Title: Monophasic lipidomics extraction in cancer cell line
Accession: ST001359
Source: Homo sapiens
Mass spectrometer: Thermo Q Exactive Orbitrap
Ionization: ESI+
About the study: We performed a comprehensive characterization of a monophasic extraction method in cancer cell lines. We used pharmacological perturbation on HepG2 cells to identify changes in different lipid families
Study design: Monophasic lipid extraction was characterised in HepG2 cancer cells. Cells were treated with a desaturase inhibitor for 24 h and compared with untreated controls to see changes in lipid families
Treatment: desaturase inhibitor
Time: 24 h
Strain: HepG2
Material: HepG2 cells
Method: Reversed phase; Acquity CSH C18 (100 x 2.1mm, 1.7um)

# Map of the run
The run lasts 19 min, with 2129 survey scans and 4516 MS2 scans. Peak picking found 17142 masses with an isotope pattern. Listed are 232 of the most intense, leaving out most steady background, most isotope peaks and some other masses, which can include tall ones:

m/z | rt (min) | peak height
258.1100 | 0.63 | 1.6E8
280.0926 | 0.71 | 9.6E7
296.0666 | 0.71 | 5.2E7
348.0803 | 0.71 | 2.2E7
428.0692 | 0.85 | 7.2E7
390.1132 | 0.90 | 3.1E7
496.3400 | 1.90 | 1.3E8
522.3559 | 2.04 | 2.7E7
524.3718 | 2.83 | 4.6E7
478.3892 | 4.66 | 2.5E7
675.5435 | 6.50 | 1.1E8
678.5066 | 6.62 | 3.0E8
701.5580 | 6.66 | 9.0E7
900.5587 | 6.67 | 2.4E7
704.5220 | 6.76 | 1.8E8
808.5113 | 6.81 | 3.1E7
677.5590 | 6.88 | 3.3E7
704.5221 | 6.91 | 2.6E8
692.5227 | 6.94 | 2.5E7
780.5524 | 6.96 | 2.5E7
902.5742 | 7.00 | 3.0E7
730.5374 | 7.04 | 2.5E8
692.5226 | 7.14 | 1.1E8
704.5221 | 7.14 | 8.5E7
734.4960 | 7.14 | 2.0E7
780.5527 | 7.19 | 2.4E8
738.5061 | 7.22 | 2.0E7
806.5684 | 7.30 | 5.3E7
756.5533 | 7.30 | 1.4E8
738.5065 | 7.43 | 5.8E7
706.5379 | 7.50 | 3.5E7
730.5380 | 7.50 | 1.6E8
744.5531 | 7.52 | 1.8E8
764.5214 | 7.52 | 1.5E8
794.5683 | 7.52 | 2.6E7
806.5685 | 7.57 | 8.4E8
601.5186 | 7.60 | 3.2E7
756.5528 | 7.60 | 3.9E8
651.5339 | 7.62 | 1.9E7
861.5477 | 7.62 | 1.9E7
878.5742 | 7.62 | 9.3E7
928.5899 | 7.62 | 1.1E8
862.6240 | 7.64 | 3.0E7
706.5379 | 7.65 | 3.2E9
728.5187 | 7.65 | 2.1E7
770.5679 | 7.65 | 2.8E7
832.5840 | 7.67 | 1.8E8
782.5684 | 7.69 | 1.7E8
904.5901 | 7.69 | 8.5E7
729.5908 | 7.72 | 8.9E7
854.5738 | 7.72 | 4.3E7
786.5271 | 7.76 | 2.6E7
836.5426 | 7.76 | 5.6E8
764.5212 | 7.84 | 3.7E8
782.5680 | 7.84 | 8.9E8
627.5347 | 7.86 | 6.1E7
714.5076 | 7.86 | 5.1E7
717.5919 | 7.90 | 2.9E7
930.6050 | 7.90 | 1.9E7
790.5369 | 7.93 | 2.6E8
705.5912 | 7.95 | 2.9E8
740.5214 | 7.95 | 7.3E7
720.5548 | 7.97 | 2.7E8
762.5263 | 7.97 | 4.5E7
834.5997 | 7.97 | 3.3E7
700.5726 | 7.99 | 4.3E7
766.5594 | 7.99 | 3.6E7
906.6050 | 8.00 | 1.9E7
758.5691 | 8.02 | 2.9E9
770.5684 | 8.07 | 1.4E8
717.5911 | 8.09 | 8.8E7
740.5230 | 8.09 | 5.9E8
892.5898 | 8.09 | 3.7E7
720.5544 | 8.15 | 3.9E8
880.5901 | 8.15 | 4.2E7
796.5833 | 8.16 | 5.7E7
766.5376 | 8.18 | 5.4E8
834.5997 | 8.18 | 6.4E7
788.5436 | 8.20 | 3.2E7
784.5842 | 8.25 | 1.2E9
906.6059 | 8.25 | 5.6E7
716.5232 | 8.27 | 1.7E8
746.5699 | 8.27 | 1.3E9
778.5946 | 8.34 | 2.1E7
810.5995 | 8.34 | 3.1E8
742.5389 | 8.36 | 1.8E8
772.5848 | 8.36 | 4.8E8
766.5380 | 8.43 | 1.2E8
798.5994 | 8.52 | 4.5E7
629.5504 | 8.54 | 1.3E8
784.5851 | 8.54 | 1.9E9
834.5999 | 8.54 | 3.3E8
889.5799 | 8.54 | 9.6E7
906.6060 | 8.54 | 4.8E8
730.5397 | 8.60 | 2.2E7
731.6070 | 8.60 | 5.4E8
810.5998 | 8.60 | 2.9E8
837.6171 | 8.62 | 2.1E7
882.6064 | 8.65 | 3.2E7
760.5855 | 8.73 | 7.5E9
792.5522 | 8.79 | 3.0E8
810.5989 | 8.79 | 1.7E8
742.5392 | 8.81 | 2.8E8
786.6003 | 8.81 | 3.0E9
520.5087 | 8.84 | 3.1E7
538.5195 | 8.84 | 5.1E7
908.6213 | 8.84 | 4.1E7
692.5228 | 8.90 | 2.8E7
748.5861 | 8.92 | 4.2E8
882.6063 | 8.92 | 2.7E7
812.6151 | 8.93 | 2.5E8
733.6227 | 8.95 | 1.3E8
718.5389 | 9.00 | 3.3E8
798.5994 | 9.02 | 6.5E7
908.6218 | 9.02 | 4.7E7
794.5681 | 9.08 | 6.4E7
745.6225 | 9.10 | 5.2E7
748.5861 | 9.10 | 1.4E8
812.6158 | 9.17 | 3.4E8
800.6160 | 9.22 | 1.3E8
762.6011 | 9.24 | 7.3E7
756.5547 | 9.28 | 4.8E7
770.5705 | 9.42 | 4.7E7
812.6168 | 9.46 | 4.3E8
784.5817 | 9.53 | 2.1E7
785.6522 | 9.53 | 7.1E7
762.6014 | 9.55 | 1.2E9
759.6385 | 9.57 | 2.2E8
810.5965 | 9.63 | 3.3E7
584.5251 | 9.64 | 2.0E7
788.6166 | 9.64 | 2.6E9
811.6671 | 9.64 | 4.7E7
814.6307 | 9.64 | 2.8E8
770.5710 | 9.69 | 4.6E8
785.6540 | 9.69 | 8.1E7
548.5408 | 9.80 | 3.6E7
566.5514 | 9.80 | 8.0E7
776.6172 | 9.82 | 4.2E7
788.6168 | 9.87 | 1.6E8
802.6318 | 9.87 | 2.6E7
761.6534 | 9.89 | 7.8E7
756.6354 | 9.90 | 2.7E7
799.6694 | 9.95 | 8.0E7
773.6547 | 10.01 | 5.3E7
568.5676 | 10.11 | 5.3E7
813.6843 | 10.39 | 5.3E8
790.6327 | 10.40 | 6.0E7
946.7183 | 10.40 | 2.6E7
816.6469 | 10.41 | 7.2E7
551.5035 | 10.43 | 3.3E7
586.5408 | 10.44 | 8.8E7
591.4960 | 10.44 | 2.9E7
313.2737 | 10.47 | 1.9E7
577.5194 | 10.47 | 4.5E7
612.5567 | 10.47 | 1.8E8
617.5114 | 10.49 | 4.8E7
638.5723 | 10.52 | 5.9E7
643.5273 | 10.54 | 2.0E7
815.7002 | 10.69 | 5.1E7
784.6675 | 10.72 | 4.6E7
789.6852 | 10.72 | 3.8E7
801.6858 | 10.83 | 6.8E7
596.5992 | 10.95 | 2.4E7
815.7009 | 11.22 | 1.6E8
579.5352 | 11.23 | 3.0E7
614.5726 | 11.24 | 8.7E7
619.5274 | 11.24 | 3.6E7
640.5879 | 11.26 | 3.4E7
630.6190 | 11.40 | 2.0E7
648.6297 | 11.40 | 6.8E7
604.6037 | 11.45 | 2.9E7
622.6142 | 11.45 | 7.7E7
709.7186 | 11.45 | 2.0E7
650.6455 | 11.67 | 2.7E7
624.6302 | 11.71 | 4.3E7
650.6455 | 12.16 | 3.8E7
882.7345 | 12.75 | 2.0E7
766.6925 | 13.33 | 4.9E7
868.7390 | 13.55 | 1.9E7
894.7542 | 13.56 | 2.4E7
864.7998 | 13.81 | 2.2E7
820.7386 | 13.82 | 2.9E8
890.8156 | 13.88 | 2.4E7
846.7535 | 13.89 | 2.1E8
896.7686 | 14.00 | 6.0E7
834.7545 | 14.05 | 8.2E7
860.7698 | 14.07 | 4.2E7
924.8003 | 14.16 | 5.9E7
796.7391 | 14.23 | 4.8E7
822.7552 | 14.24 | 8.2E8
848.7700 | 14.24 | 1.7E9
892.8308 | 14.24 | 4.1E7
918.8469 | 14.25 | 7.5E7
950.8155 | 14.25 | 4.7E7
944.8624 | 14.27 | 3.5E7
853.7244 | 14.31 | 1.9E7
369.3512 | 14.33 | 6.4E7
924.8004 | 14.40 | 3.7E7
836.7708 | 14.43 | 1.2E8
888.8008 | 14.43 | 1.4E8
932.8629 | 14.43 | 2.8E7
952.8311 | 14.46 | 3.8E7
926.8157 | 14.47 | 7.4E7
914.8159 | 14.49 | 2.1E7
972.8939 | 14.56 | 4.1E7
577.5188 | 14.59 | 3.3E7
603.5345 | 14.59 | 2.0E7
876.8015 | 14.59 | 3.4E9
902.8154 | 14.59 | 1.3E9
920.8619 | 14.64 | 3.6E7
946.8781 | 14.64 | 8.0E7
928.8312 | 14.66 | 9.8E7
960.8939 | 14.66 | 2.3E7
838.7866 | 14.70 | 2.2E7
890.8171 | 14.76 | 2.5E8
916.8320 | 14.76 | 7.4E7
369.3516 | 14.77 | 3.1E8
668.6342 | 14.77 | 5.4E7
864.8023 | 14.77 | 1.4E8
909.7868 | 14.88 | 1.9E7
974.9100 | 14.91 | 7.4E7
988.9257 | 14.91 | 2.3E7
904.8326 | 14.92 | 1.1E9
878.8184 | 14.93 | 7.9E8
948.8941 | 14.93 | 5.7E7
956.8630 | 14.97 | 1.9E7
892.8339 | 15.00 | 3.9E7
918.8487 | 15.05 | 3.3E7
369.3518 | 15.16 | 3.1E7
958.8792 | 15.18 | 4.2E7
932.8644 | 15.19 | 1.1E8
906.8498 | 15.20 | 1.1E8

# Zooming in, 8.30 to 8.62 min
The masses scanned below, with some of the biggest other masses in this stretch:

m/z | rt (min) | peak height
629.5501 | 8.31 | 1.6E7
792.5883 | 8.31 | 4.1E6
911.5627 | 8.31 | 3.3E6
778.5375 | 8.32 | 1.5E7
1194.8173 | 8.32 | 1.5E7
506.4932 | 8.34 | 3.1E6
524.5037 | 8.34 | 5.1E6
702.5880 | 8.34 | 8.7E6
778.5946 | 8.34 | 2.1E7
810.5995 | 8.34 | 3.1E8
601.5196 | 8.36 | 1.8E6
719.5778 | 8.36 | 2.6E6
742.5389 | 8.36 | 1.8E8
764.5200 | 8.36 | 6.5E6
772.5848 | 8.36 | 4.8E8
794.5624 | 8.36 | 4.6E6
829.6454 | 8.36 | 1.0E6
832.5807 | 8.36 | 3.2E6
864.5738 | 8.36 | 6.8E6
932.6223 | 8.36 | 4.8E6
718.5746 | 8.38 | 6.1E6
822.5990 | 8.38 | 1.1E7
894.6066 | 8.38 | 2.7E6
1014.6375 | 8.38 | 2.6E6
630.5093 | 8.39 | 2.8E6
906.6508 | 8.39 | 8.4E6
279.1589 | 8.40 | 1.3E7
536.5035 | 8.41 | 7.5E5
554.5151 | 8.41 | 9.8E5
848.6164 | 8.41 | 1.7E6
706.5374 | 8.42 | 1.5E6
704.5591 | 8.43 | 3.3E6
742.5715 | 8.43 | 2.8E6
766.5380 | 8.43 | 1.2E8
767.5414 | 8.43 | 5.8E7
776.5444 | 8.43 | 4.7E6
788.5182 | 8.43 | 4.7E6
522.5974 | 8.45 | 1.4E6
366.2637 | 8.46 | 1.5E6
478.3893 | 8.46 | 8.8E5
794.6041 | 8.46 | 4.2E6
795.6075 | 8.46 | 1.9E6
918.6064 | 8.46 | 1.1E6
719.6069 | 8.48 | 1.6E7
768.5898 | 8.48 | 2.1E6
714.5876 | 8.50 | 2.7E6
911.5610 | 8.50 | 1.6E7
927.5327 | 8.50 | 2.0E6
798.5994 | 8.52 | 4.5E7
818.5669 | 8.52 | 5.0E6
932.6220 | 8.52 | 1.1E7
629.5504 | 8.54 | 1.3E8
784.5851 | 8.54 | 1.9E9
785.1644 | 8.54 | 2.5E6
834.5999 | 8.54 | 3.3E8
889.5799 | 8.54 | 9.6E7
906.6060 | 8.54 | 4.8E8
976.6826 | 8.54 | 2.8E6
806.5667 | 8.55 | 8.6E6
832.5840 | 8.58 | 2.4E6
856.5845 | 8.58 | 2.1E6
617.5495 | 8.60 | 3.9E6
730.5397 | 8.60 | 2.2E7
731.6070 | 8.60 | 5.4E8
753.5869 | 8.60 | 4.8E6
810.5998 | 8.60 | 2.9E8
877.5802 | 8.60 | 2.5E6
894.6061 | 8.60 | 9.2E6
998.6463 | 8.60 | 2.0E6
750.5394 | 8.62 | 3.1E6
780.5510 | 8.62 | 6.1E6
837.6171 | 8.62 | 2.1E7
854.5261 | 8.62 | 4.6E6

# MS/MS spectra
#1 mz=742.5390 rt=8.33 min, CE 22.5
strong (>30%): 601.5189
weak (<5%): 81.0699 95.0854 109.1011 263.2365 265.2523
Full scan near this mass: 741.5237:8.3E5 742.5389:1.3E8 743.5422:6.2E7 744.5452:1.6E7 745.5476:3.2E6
phosphatidylethanolamine; PE 36:3; C41H76NO8P; [M+H]+.
Peak formulas, by exact mass: 601.5189 C39H69O4+ (C2H8NO4P lost)

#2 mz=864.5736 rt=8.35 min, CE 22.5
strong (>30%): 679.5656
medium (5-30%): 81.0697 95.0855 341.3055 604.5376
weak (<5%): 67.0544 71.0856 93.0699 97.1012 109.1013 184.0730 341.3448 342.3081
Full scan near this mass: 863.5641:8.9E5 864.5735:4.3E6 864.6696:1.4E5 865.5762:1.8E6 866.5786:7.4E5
PS 42:6, C48H82NO10P, [M+H]+; phosphatidylserine by its class-specific fragments.
Peak formulas, by exact mass: 67.0544 C5H7+ | 81.0697 C6H9+ | 95.0855 C7H11+ | 341.3055 C21H41O3+

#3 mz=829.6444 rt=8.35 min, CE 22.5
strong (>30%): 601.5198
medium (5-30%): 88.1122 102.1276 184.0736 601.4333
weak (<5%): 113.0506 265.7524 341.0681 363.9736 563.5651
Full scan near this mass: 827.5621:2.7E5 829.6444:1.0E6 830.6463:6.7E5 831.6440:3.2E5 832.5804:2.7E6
Low-mass fragments fit 102.1276 C6H16N+, 88.1122 C5H14N+.

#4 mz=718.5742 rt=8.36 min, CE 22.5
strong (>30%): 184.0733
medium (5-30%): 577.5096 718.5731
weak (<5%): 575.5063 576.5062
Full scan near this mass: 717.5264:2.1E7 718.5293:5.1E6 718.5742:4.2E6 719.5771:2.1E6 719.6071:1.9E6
C40H81NO7P+; most likely C40H80NO7P as [M+H]+. No structure assigned. Class: Glycerophospholipids.
Peak formulas, by exact mass: 184.0733 C5H15NO4P+ | 718.5731 C40H81NO7P+ (precursor)

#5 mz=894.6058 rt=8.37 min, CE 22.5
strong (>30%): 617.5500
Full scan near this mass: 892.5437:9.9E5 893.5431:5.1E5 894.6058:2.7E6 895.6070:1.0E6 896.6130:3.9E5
[M+NH4]+ of PI 37:2, C46H85O13P (rule-based lipid annotation).
Peak formulas, by exact mass: 617.5500 C40H73O4+

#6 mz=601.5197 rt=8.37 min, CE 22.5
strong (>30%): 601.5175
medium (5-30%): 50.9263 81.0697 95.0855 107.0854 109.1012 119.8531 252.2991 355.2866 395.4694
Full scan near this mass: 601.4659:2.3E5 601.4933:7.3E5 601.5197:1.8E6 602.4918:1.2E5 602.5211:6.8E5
Ion formula probably C39H69O4+.
Peak formulas, by exact mass: 81.0697 C6H9+ | 95.0855 C7H11+ | 107.0854 C8H11+ | 109.1012 C8H13+ | 601.5175 C39H69O4+ (precursor)

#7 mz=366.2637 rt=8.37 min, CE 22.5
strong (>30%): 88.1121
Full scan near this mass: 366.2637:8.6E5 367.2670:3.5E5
The ion is C21H36NO4+. This scan alone may not settle the call.
Peak formulas, by exact mass: 88.1121 C5H14N+
Chance of each structure for C21H32O4 [M+NH4]+: CC(=O)C1(O)CCC2C3CCC4CC(O)CCC4(C)C3C(=O)CC21C (19%) | not listed (81%)

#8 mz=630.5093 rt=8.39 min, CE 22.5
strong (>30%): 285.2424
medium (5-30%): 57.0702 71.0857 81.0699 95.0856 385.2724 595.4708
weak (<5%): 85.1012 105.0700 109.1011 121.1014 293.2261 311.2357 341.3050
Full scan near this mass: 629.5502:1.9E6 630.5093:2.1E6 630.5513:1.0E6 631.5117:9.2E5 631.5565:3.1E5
Level 3: DG 14:0_22:6 | C39H64O5 | [M+NH4]+. Double-bond positions are not determined.
Peak formulas, by exact mass: 57.0702 C4H9+ | 71.0857 C5H11+ | 81.0699 C6H9+ | 95.0856 C7H11+ | 109.1011 C8H13+ | 285.2424 C17H33O3+ | 293.2261 C22H29+ | 311.2357 C22H31O+ | 341.3050 C21H41O3+ | 385.2724 C25H37O3+ | 595.4708 C39H63O4+ (H2O + NH3 lost)

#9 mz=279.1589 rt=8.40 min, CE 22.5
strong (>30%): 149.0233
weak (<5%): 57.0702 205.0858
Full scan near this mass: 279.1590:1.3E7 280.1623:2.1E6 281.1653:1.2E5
C16H23O4+; most likely C16H22O4 as [M+H]+. No structure assigned. Class: Benzene and substituted derivatives.
Peak formulas, by exact mass: 149.0233 C8H5O3+ (C8H18O lost)
Chance of each structure for C16H22O4 [M+H]+: Dibutyl phthalate, CCCCOC(=O)c1ccccc1C(=O)OCCCC (44%) | Diisobutyl phthalate, CC(C)COC(=O)c1ccccc1C(=O)OCC(C)C (9%) | Butyl isobutyl phthalate, CCCCOC(=O)c1ccccc1C(=O)OCC(C)C (6%) | Octyl hydrogen phthalate, CCCCCCCCOC(=O)c1ccccc1C(=O)O (5%) | not listed (36%)

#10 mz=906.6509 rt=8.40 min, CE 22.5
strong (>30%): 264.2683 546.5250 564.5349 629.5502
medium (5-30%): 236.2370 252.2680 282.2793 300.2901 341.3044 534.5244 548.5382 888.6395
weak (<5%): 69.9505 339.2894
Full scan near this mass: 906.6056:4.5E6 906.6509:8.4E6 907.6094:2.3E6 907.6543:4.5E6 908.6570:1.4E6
Mass differences fit H2O to 888.6395. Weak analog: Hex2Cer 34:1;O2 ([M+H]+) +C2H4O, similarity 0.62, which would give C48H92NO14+.

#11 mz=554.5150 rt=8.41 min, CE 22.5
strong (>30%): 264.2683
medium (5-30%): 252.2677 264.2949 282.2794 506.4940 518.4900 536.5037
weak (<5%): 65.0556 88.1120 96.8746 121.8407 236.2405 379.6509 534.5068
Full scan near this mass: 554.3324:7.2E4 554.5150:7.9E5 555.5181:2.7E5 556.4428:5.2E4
C34H68NO4+; most likely C34H67NO4 as [M+H]+. No structure assigned.
Peak formulas, by exact mass: 88.1120 C5H14N+ | 252.2677 C17H34N+ | 264.2683 C18H34N+ | 282.2794 C18H36NO+ | 506.4940 C33H64NO2+ (CH4O2 lost) | 518.4900 C34H64NO2+ (2 H2O lost) | 536.5037 C34H66NO3+ (H2O lost)

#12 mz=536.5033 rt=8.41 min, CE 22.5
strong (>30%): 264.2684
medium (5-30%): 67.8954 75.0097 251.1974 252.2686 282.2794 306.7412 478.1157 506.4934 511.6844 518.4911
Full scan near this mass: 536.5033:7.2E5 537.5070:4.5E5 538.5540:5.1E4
Comes out with scan 11, and together they fit one molecule, C34H67NO4, as [M+H]+ there and [M+H-H2O]+ here. Without that clue: Fragments are those of a ceramide. Mass fits Cer 18:1;O2/16:1, C34H65NO3, as [M+H]+.
Peak formulas, by exact mass: 252.2686 C17H34N+ | 264.2684 C18H34N+ | 282.2794 C18H36NO+ | 506.4934 C33H64NO2+ (CH2O lost) | 518.4911 C34H64NO2+ (H2O lost)

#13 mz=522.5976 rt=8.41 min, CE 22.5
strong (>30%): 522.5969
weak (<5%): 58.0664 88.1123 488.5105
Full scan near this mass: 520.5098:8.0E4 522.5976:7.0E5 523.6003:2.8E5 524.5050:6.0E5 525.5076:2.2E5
Ion formula probably C36H76N+.

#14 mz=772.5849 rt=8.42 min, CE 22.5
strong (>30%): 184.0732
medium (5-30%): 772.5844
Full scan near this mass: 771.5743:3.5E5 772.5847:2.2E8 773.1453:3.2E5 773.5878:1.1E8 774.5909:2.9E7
C43H83NO8P+; most likely C43H82NO8P as [M+H]+. No structure assigned. Class: Glycerophospholipids.
Peak formulas, by exact mass: 184.0732 C5H15NO4P+ | 772.5844 C43H83NO8P+ (precursor)

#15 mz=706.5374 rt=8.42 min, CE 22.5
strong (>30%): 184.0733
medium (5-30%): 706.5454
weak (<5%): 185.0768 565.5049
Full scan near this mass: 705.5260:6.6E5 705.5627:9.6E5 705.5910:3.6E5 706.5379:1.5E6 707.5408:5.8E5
PC 30:0, C38H76NO8P, [M+H]+; phosphatidylcholine by its class-specific fragments. Sum composition; the individual chains are not resolved.
Peak formulas, by exact mass: 184.0733 C5H15NO4P+ | 706.5454 C38H77NO8P+ (precursor)

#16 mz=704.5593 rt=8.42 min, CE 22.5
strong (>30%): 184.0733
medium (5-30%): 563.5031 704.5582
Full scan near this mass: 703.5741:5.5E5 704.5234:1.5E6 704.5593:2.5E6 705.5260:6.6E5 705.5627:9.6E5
Lipid PC O-31:1 (C39H78NO7P, [M+H]+); chains and positions are not fixed.
Peak formulas, by exact mass: 184.0733 C5H15NO4P+ | 563.5031 C36H67O4+ | 704.5582 C39H79NO7P+ (precursor)

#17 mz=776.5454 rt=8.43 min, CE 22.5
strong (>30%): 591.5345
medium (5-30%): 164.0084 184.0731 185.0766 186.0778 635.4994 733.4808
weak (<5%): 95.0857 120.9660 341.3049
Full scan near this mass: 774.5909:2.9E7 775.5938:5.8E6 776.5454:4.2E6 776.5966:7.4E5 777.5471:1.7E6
Level 3: PS 35:1 | C41H78NO10P | [M+H]+.
Peak formulas, by exact mass: 341.3049 C21H41O3+ | 591.5345 C38H71O4+ (C3H8NO6P lost) | 635.4994 C35H72O7P+ (C6H7NO3 lost)

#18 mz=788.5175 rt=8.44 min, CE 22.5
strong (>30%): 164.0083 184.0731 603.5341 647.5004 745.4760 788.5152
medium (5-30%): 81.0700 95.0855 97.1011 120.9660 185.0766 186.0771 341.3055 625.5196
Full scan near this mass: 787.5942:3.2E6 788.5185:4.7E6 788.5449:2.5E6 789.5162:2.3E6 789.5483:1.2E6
Ion formula probably C43H76NNaO8P+. Class: Glycerophospholipids.
Peak formulas, by exact mass: 81.0700 C6H9+ | 95.0855 C7H11+ | 97.1011 C7H13+ | 164.0083 C2H8NNaO4P+ | 341.3055 C21H41O3+ | 647.5004 C41H68NaO4+ (C2H8NO4P lost) | 745.4760 C41H71NaO8P+ (C2H5N lost) | 788.5152 C43H76NNaO8P+ (precursor)

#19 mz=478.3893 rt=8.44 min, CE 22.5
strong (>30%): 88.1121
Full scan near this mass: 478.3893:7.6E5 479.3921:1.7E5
Ion formula probably C29H52NO4+. Class: Steroids and steroid derivatives.
Peak formulas, by exact mass: 88.1121 C5H14N+

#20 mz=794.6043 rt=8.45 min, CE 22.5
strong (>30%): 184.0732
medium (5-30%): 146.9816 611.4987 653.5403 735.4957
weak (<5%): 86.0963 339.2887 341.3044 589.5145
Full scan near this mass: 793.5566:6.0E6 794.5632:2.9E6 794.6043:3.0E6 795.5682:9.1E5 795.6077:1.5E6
C46H85NO7P+; most likely C46H84NO7P as [M+H]+. No structure assigned. Class: Glycerophospholipids.
Peak formulas, by exact mass: 86.0963 C5H12N+ | 184.0732 C5H15NO4P+ | 611.4987 C33H72O7P+ (C13H13N lost)

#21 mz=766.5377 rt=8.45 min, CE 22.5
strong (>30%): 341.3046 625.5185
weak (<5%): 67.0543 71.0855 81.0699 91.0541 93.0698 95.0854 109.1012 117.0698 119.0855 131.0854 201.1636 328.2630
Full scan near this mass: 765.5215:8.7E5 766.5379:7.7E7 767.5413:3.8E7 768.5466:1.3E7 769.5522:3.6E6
PE 38:5, C43H76NO8P, [M+H]+; phosphatidylethanolamine by its class-specific fragments.
Peak formulas, by exact mass: 95.0854 C7H11+ | 341.3046 C21H41O3+ | 625.5185 C41H69O4+ (C2H8NO4P lost)

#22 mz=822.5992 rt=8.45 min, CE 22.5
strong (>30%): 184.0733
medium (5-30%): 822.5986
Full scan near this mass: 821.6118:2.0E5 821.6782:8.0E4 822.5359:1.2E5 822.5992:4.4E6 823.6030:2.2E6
Ion formula probably C47H85NO8P+.
Peak formulas, by exact mass: 184.0733 C5H15NO4P+ | 822.5986 C47H85NO8P+ (precursor)

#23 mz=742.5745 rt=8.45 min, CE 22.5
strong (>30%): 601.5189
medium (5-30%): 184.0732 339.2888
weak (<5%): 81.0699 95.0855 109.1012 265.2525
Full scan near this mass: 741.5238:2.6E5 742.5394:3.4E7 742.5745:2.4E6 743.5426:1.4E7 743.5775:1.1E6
C42H81NO7P+; most likely C42H80NO7P as [M+H]+. No structure assigned. Class: Glycerophospholipids. The spectrum may be mixed.
Peak formulas, by exact mass: 184.0732 C5H15NO4P+ | 339.2888 C21H39O3+ | 601.5189 C39H69O4+

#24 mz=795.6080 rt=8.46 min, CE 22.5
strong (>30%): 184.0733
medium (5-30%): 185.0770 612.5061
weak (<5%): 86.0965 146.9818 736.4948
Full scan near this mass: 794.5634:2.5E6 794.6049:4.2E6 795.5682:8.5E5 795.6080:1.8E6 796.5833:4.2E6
Probably PC O-38:5, C46H84NO7P, as [M+H]+. The selected precursor is its M+1 isotope peak.

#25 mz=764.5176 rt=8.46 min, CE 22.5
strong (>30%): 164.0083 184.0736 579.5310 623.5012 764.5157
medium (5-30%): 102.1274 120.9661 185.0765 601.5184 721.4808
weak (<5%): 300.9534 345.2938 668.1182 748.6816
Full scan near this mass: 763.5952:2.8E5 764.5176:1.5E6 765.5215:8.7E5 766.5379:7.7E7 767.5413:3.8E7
Elutes with scan 1, and the two masses fit one molecule, C41H76NO8P, as [M+H]+ there and [M+Na]+ here. So this ion is probably C41H76NNaO8P+.
Peak formulas, by exact mass: 102.1274 C6H16N+ | 164.0083 C2H8NNaO4P+ | 579.5310 C35H72NaO4+ (C6H4NO4P lost) | 721.4808 C39H71NaO8P+ (C2H5N lost) | 764.5157 C41H76NNaO8P+ (precursor)

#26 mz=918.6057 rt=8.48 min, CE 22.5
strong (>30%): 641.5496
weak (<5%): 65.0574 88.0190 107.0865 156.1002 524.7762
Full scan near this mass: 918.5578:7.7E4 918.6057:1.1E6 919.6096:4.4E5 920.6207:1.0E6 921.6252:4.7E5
Level 3: PI 39:4 | C48H85O13P | [M+NH4]+. Sum composition; the individual chains are not resolved.
Peak formulas, by exact mass: 641.5496 C42H73O4+

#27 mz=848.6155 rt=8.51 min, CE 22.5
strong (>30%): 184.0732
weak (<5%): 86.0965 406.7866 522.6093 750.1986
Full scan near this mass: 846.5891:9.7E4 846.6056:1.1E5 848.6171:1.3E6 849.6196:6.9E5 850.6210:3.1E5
Ion formula probably C49H87NO8P+. Class: Glycerophospholipids.
Peak formulas, by exact mass: 184.0732 C5H15NO4P+

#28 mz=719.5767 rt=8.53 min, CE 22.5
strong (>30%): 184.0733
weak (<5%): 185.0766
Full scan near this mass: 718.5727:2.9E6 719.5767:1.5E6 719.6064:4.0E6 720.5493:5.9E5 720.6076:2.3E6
Probably PC O-32:1, C40H80NO7P, as [M+H]+. The selected precursor is its M+1 isotope peak. The spectrum may be mixed.

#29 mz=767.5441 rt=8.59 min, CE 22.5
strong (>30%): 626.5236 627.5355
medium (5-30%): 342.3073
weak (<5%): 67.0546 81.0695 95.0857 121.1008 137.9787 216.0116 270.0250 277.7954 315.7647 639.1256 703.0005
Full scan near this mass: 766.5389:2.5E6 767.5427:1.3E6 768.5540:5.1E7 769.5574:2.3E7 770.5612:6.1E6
Probably PE 38:5, C43H76NO8P, as [M+H]+. The selected precursor is its M+1 isotope peak.

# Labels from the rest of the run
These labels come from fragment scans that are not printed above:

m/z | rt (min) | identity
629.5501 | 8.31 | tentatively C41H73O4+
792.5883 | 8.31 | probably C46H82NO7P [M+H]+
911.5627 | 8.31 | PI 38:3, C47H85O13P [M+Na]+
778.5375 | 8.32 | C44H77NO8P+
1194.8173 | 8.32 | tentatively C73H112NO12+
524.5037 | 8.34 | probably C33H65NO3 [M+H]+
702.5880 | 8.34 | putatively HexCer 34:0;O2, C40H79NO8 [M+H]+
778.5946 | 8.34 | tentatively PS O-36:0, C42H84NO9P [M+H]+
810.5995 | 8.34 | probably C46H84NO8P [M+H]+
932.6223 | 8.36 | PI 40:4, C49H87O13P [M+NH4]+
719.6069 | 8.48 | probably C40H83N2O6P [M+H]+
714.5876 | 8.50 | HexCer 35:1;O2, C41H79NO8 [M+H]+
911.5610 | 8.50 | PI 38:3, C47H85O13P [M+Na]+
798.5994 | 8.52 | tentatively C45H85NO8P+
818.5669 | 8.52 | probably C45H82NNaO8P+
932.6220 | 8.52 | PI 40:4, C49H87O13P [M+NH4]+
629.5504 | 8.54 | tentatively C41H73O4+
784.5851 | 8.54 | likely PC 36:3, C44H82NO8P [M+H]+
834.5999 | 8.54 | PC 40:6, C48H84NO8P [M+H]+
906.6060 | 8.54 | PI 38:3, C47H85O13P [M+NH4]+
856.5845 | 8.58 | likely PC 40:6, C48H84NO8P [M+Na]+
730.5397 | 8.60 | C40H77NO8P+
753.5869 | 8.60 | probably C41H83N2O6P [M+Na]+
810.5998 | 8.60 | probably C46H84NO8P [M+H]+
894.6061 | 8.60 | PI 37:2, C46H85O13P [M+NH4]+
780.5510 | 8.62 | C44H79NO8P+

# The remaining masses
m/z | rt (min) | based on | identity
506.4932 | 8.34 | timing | probably [M+H-H2O]+ of the molecule that gives 524.5037 (C33H65NO3)
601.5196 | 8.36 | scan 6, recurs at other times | tentatively C39H69O4+ (perhaps background, or a peak's tail)
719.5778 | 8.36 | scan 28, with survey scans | probably an isotope peak of 718.5746
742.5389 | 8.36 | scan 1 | PE 36:3, C41H76NO8P [M+H]+
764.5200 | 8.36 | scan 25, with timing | probably [M+Na]+ of the molecule that gives 742.5389 (PE 36:3)
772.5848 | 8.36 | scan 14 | probably C43H82NO8P [M+H]+
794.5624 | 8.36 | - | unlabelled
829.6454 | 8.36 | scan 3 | unlabelled
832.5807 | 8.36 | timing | probably [M+Na]+ of the molecule that gives 810.5995 (C46H84NO8P)
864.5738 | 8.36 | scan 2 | PS 42:6, C48H82NO10P [M+H]+
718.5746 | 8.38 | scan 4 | probably C40H80NO7P [M+H]+
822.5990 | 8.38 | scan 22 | tentatively C47H85NO8P+
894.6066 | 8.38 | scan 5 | PI 37:2, C46H85O13P [M+NH4]+
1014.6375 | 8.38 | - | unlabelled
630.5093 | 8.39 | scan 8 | DG 14:0_22:6, C39H64O5 [M+NH4]+
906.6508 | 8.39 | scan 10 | unlabelled
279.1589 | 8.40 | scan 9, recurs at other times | probably C16H22O4 [M+H]+ (perhaps background, or a peak's tail)
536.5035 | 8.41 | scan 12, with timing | Cer 18:1;O2/16:1, C34H65NO3 [M+H]+, though it may just be [M+H-H2O]+ of the molecule that gives 554.5151 (C34H67NO4)
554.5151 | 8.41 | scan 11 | probably C34H67NO4 [M+H]+
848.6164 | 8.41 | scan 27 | tentatively C49H87NO8P+
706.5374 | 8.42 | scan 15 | PC 30:0, C38H76NO8P [M+H]+
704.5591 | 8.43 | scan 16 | PC O-31:1, C39H78NO7P [M+H]+
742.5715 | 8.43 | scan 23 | probably C42H80NO7P [M+H]+ (the spectrum may be mixed)
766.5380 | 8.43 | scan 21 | PE 38:5, C43H76NO8P [M+H]+
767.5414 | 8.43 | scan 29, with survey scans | probably an isotope peak of 766.5380
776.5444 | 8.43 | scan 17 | PS 35:1, C41H78NO10P [M+H]+
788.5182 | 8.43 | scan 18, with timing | probably [M+Na]+ of the molecule that gives 766.5380 (PE 38:5)
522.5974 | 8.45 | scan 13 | tentatively C36H76N+
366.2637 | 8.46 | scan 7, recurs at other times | probably C21H36NO4+ (perhaps background, or a peak's tail)
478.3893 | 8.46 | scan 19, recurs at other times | tentatively C29H52NO4+ (perhaps background, or a peak's tail)
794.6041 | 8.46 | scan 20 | probably C46H84NO7P [M+H]+
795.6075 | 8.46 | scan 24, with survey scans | probably an isotope peak of 794.6041
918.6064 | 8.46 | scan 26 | PI 39:4, C48H85O13P [M+NH4]+
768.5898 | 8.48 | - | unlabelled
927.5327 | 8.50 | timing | probably [M+K]+ of the molecule that gives 911.5610 (PI 38:3)
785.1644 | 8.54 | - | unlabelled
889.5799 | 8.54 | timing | probably [M+H]+ of the molecule that gives 906.6060 (PI 38:3)
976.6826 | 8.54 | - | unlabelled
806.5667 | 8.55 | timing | probably [M+Na]+ of the molecule that gives 784.5851 (likely PC 36:3)
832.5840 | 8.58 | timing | probably [M+Na]+ of the molecule that gives 810.5998 (C46H84NO8P)
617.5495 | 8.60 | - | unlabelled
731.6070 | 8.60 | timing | probably [M+H]+ of the molecule that gives 753.5869 (C41H83N2O6P)
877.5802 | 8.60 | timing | probably [M+H]+ of the molecule that gives 894.6061 (PI 37:2)
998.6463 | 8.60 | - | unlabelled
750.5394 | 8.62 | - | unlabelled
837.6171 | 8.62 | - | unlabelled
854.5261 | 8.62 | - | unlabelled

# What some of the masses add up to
- At 8.34 min, 2 masses probably come from one molecule, C46H84NO8P: 810.5995 [M+H]+ and 832.5807 [M+Na]+.
- At 8.34 min, 2 masses probably come from one molecule, C33H65NO3: 524.5037 [M+H]+ and 506.4932 [M+H-H2O]+.
- At 8.36 min, 2 masses probably come from one molecule, PE 36:3 (C41H76NO8P): 742.5389 [M+H]+ and 764.5200 [M+Na]+.
- At 8.43 min, 2 masses probably come from one molecule, PE 38:5 (C43H76NO8P): 766.5380 [M+H]+ and 788.5182 [M+Na]+.
- At 8.50 min, 2 masses probably come from one molecule, PI 38:3 (C47H85O13P): 911.5610 [M+Na]+ and 927.5327 [M+K]+.
- At 8.54 min, 2 masses probably come from one molecule, likely PC 36:3 (C44H82NO8P): 784.5851 [M+H]+ and 806.5667 [M+Na]+.
- At 8.54 min, 2 masses probably come from one molecule, PI 38:3 (C47H85O13P): 906.6060 [M+NH4]+ and 889.5799 [M+H]+.
- At 8.60 min, 2 masses probably come from one molecule, PI 37:2 (C46H85O13P): 894.6061 [M+NH4]+ and 877.5802 [M+H]+.
- At 8.60 min, 2 masses probably come from one molecule, C46H84NO8P: 810.5998 [M+H]+ and 832.5840 [M+Na]+.
- At 8.60 min, 2 masses probably come from one molecule, C41H83N2O6P: 753.5869 [M+Na]+ and 731.6070 [M+H]+.